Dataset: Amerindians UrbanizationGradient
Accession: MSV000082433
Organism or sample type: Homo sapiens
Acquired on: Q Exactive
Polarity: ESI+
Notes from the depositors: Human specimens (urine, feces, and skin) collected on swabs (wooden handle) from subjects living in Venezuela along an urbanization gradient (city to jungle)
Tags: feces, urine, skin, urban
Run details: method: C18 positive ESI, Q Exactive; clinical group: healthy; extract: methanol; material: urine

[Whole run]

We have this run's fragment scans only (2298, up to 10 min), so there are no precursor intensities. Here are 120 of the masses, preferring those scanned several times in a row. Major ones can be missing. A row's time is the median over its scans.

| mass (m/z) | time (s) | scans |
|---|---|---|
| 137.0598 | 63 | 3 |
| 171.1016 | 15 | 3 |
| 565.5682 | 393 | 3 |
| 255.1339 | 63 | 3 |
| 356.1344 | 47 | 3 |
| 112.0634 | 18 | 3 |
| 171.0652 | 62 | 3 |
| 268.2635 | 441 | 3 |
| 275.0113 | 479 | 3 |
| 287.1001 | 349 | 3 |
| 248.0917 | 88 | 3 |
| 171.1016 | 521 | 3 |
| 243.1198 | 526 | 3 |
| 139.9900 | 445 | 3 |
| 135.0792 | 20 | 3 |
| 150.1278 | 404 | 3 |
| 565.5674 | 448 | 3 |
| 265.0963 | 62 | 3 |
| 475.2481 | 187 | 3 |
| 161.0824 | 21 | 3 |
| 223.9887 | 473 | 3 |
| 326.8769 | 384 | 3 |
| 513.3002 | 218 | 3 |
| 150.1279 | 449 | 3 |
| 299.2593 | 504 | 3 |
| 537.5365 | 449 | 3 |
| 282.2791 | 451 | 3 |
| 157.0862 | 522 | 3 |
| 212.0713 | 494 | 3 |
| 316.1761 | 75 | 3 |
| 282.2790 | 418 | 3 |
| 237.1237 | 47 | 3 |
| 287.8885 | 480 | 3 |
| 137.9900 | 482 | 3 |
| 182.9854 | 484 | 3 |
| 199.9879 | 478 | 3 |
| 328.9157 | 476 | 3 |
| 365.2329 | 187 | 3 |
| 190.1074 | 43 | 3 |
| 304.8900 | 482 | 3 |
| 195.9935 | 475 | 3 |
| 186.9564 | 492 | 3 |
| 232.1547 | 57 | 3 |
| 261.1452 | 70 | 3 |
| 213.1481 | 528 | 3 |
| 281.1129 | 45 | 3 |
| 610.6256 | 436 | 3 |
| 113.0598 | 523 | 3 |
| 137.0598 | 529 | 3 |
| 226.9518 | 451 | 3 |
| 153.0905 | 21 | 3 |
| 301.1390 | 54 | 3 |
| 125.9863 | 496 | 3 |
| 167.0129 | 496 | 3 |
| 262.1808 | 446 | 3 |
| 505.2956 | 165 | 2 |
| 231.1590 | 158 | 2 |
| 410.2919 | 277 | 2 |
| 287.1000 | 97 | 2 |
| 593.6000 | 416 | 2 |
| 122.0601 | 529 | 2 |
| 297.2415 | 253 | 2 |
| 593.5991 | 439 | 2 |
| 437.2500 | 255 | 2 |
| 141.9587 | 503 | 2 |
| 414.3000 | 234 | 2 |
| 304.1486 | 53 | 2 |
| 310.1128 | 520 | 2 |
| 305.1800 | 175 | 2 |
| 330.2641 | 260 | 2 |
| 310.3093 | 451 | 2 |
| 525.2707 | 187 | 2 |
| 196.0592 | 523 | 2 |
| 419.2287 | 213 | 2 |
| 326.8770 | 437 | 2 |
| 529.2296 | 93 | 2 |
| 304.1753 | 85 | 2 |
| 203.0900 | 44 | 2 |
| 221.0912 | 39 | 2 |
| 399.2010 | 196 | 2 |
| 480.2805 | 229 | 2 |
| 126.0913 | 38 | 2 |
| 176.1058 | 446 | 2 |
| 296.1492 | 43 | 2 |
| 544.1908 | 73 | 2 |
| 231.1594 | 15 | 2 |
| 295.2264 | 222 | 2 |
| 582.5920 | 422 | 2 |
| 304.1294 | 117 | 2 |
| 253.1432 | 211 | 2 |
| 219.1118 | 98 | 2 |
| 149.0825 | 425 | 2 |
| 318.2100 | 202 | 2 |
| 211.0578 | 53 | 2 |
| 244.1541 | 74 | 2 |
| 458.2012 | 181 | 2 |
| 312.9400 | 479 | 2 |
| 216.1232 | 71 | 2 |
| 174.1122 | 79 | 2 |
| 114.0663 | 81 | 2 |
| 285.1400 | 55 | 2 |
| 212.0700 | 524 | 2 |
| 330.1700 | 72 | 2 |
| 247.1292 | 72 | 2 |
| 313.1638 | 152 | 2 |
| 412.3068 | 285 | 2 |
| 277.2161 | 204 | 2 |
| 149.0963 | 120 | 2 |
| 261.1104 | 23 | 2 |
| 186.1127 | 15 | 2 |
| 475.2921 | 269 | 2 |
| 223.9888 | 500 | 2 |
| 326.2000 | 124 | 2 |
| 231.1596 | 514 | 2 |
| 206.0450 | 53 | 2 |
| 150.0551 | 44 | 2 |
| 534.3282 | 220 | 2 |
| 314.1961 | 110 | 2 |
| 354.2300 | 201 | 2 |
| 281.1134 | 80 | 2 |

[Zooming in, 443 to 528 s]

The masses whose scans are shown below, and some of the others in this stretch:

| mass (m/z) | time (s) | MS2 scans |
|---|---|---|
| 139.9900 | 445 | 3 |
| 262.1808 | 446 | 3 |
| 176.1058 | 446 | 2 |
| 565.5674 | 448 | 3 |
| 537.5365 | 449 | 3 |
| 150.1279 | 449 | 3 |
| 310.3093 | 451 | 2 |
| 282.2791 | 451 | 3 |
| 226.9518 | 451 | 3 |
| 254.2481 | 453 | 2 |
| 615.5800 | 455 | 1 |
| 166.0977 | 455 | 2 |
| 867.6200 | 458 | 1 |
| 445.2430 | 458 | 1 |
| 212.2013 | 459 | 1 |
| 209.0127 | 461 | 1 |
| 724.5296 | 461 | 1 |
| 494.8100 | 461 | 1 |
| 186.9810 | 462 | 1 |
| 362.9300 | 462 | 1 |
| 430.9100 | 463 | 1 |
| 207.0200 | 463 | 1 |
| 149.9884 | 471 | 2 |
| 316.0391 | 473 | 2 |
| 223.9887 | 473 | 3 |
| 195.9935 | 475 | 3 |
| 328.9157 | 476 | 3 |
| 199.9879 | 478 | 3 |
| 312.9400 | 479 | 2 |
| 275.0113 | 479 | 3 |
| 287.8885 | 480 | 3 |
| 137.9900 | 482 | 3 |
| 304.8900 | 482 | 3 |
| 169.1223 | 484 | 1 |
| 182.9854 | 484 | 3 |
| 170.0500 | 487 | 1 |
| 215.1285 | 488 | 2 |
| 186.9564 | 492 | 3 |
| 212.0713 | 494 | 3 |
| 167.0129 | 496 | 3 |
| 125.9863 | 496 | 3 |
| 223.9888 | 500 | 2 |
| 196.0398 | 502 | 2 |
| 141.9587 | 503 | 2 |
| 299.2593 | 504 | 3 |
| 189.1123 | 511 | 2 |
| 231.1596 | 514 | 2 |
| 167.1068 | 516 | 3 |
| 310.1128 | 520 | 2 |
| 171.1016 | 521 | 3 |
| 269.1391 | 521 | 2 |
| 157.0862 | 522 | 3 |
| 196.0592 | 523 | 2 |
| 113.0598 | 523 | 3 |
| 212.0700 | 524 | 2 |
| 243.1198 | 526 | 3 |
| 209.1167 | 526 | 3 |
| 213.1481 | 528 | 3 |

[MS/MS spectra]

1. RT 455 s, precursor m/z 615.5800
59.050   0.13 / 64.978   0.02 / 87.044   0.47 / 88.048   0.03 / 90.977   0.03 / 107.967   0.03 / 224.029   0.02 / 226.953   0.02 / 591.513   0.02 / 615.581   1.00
Likely inorganic or metal-containing ion. This scan alone may not settle the call. Confidence 0.78.

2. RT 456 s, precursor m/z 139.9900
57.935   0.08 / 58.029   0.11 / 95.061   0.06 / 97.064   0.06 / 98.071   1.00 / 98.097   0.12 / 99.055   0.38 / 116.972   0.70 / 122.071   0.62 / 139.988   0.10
Likely inorganic or metal-containing ion. This scan alone may not settle the call. Confidence 0.78.

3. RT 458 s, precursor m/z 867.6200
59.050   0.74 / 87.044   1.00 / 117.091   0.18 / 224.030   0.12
Small ions: 117.091 C6H13O2+, 87.044 C4H7O2+, 59.050 C3H7O+.

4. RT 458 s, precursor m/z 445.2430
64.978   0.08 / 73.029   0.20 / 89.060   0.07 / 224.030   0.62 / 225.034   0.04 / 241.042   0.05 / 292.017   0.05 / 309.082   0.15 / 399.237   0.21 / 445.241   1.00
Neutral losses: CH2O2 to 399.237. Small ions: 89.060 C4H9O2+, 73.029 C3H5O2+.

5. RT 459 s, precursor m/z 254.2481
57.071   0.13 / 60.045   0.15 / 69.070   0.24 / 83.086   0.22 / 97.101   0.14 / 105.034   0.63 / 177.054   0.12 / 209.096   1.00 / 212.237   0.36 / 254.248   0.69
Composition C16H32NO+; not identified further. This scan alone may not settle the call.

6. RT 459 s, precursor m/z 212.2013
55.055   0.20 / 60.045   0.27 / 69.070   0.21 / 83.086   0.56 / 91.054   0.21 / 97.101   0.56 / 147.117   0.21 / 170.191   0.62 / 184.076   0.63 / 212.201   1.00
Neutral losses: C2H2O to 170.191. Small ions: 170.191 C11H24N+, 97.101 C7H13+, 83.086 C6H11+, 69.070 C5H9+, 60.045 C2H6NO+, 55.055 C4H7+.

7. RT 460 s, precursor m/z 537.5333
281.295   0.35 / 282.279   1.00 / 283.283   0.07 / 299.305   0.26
Tentatively N-[2-(hexadecanoylamino)ethyl]hexadecanamide, CCCCCCCCCCCCCCCC(=O)NCCNC(=O)CCCCCCCCCCCCCCC or a related isomer (C34H68N2O2, [M+H]+). Confidence 0.68. Likely class: Fatty Acyls.
Annotated peaks: 281.295 = C18H37N2+ | 282.279 = C18H36NO+ | 299.305 = C18H39N2O+

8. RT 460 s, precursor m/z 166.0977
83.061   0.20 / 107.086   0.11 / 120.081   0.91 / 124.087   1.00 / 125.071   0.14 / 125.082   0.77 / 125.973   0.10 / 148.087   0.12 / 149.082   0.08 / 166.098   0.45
C8H12N3O+; most likely C8H11N3O as [M+H]+. No structure assigned.

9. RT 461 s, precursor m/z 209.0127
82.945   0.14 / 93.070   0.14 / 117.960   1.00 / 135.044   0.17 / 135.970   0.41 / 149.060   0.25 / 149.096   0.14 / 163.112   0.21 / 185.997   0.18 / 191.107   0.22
Likely inorganic or metal-containing ion. This scan alone may not settle the call. Confidence 0.78.

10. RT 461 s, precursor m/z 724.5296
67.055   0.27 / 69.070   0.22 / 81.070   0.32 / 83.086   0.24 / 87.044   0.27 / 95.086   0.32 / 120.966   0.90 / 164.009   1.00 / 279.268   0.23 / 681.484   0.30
Best ion formula, uncertain: C41H75NO7P+. This scan alone may not settle the call. Confidence 0.88.
Annotated peaks: 67.055 = C5H7+ | 69.070 = C5H9+ | 81.070 = C6H9+ | 83.086 = C6H11+ | 87.044 = C4H7O2+ | 95.086 = C7H11+ | 279.268 = C19H35O+ | 681.484 = C39H70O7P+ loss of C2H5N

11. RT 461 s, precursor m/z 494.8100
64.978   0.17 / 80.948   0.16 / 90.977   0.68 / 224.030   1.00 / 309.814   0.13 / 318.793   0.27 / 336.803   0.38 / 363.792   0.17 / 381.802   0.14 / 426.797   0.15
Likely inorganic or metal-containing ion. Confidence 0.65.

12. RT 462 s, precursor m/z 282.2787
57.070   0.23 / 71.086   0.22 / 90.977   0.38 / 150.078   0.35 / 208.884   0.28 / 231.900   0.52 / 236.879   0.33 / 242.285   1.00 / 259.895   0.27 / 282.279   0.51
Best ion formula, uncertain: C18H36NO+. This scan alone may not settle the call. Confidence 0.60.
Annotated peaks: 57.070 = C4H9+ | 71.086 = C5H11+ | 282.279 = C18H36NO+ precursor

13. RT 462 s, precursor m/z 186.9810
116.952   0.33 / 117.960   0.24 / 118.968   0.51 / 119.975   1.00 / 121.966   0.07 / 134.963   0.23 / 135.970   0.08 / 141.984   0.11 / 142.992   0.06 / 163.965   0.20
Likely inorganic or metal-containing ion. Confidence 0.80.

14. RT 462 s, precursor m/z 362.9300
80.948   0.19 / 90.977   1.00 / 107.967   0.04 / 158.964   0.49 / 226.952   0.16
Likely salt cluster ion. Confidence 0.80.

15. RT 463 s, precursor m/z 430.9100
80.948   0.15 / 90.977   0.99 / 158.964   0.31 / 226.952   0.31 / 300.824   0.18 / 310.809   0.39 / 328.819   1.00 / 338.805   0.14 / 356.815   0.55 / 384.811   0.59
Likely salt cluster ion. Confidence 0.80.

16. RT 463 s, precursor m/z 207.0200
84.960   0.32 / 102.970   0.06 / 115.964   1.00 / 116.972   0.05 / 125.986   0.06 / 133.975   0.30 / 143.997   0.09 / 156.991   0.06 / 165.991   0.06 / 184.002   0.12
Likely inorganic or metal-containing ion. Confidence 0.80.

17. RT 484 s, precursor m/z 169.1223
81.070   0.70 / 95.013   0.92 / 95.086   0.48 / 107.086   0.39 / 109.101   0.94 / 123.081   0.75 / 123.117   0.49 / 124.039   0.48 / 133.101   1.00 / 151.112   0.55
Neutral losses: H2O to 151.112, 2 H2O to 133.101, C2H6O to 123.081, C2H4O2 to 109.101. Small ions: 151.112 C10H15O+, 123.117 C9H15+, 109.101 C8H13+, 107.086 C8H11+, 95.086 C7H11+, 81.070 C6H9+.

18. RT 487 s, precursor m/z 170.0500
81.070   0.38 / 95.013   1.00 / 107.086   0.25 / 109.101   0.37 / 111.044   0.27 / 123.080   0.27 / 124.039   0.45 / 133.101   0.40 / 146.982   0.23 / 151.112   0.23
Small ions: 107.086 C8H11+, 81.070 C6H9+.

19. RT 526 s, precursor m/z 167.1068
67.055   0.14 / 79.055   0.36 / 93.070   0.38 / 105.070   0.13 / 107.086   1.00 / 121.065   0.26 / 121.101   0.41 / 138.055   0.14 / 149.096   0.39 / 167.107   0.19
Level 4: C10H15O2+.
Annotated peaks: 67.055 = C5H7+ loss of C5H8O2 | 79.055 = C6H7+ loss of C4H8O2 | 93.070 = C7H9+ loss of C3H6O2 | 105.070 = C8H9+ loss of C2H6O2 | 107.086 = C8H11+ loss of C2H4O2 | 121.065 = C8H9O+ loss of C2H6O | 121.101 = C9H13+ loss of CH2O2 | 149.096 = C10H13O+ loss of H2O | 167.107 = C10H15O2+ precursor

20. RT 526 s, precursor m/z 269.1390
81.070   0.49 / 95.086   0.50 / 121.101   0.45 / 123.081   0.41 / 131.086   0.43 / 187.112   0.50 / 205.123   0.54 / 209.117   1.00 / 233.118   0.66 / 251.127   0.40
C14H21O5+; most likely C14H20O5 as [M+H]+. No structure assigned. Confidence 0.79.
Candidates for C14H20O5 [M+H]+, with the chance of each: CC1CCC2CC(=O)OC3OC4(C)CCC1C23OO4: 18% | CC1CCC2C(C)C(=O)OC3OC4CCC1C32OO4: 5% | CC1C(=O)OC2OC3(C)CCC4CCCC1C42OO3: 4% | CC1CCC2C(C)C(=O)OC3OC4(C)CC1C32OO4: 4% | 3,4-dimethyl-5-carboxyethyl-2-furanpentanoic acid, Cc1c(CCCCC(=O)O)oc(CCC(=O)O)c1C: 4% | not listed: 65%
Annotated peaks: 81.070 = C6H9+ loss of C8H12O5 | 95.086 = C7H11+ loss of C7H10O5 | 121.101 = C9H13+ loss of C5H8O5 | 123.081 = C8H11O+ loss of C6H10O4 | 131.086 = C10H11+ loss of C4H10O5 | 187.112 = C13H15O+ | 205.123 = C13H17O2+ loss of CH2O2 + H2O | 209.117 = C12H17O3+ loss of C2H4O2 | 233.118 = C14H17O3+ loss of 2 H2O | 251.127 = C14H19O4+ loss of H2O

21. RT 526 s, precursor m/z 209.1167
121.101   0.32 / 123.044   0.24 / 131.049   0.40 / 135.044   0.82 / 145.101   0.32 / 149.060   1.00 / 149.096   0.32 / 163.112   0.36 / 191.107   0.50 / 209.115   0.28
Composition C12H17O3+; not identified further. Confidence 0.92.
Annotated peaks: 121.101 = C9H13+ loss of C3H4O3 | 123.044 = C7H7O2+ loss of C5H10O | 131.049 = C9H7O+ | 135.044 = C8H7O2+ loss of C4H10O | 145.101 = C11H13+ loss of CH2O2 + H2O | 149.060 = C9H9O2+ loss of C3H8O | 149.096 = C10H13O+ loss of C2H4O2 | 163.112 = C11H15O+ loss of CH2O2 | 191.107 = C12H15O2+ loss of H2O | 209.115 = C12H17O3+ precursor

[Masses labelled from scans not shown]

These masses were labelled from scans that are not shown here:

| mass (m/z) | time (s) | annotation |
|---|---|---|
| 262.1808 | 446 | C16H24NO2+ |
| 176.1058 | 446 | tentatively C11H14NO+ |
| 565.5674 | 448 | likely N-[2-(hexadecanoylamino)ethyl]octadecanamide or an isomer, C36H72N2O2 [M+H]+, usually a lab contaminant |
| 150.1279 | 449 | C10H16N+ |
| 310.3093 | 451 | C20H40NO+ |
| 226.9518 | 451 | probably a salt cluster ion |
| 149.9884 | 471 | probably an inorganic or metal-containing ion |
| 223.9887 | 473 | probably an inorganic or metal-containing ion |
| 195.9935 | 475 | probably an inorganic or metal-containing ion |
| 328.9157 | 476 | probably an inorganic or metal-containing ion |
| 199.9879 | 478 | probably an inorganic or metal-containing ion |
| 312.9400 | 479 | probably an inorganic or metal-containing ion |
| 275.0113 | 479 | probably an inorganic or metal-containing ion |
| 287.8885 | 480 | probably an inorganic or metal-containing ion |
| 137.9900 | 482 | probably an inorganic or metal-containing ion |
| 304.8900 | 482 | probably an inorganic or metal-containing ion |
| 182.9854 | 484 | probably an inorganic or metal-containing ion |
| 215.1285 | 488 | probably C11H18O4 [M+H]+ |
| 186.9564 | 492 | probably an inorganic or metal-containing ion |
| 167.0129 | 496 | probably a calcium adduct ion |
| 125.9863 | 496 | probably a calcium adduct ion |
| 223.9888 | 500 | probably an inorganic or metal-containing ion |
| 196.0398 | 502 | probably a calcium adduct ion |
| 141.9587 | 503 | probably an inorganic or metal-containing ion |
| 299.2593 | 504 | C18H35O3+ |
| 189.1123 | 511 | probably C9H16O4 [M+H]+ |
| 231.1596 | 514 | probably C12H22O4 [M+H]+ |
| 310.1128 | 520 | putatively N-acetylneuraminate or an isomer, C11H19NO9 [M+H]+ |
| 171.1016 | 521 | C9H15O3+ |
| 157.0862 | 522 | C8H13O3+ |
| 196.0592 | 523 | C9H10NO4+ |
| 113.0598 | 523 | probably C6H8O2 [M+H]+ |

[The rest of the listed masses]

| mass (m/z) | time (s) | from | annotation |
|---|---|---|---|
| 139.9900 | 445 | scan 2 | probably an inorganic or metal-containing ion |
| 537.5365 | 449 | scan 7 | tentatively N-[2-(hexadecanoylamino)ethyl]hexadecanamide or an isomer, C34H68N2O2 [M+H]+, usually a lab contaminant |
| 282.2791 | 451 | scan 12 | tentatively C18H36NO+ |
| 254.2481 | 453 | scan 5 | probably C16H32NO+ |
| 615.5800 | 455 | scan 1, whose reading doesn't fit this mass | unknown |
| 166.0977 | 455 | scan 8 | probably C8H11N3O [M+H]+ |
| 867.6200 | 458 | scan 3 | unknown |
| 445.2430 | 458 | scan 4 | unknown |
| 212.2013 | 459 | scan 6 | unknown |
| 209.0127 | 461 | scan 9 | probably an inorganic or metal-containing ion |
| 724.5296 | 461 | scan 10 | tentatively C41H75NO7P+ |
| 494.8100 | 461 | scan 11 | probably an inorganic or metal-containing ion |
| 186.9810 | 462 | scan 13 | probably an inorganic or metal-containing ion |
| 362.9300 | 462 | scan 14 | probably a salt cluster ion |
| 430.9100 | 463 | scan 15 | probably a salt cluster ion |
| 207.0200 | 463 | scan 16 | probably an inorganic or metal-containing ion |
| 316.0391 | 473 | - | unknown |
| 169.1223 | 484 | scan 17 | unknown |
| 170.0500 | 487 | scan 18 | unknown |
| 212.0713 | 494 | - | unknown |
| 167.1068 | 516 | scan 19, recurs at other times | C10H15O2+ (perhaps background, or a peak's tail) |
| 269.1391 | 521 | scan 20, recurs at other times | probably C14H20O5 [M+H]+ (perhaps background, or a peak's tail) |
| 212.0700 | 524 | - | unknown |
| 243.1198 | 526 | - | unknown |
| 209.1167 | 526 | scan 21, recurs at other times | C12H17O3+ (perhaps background, or a peak's tail) |
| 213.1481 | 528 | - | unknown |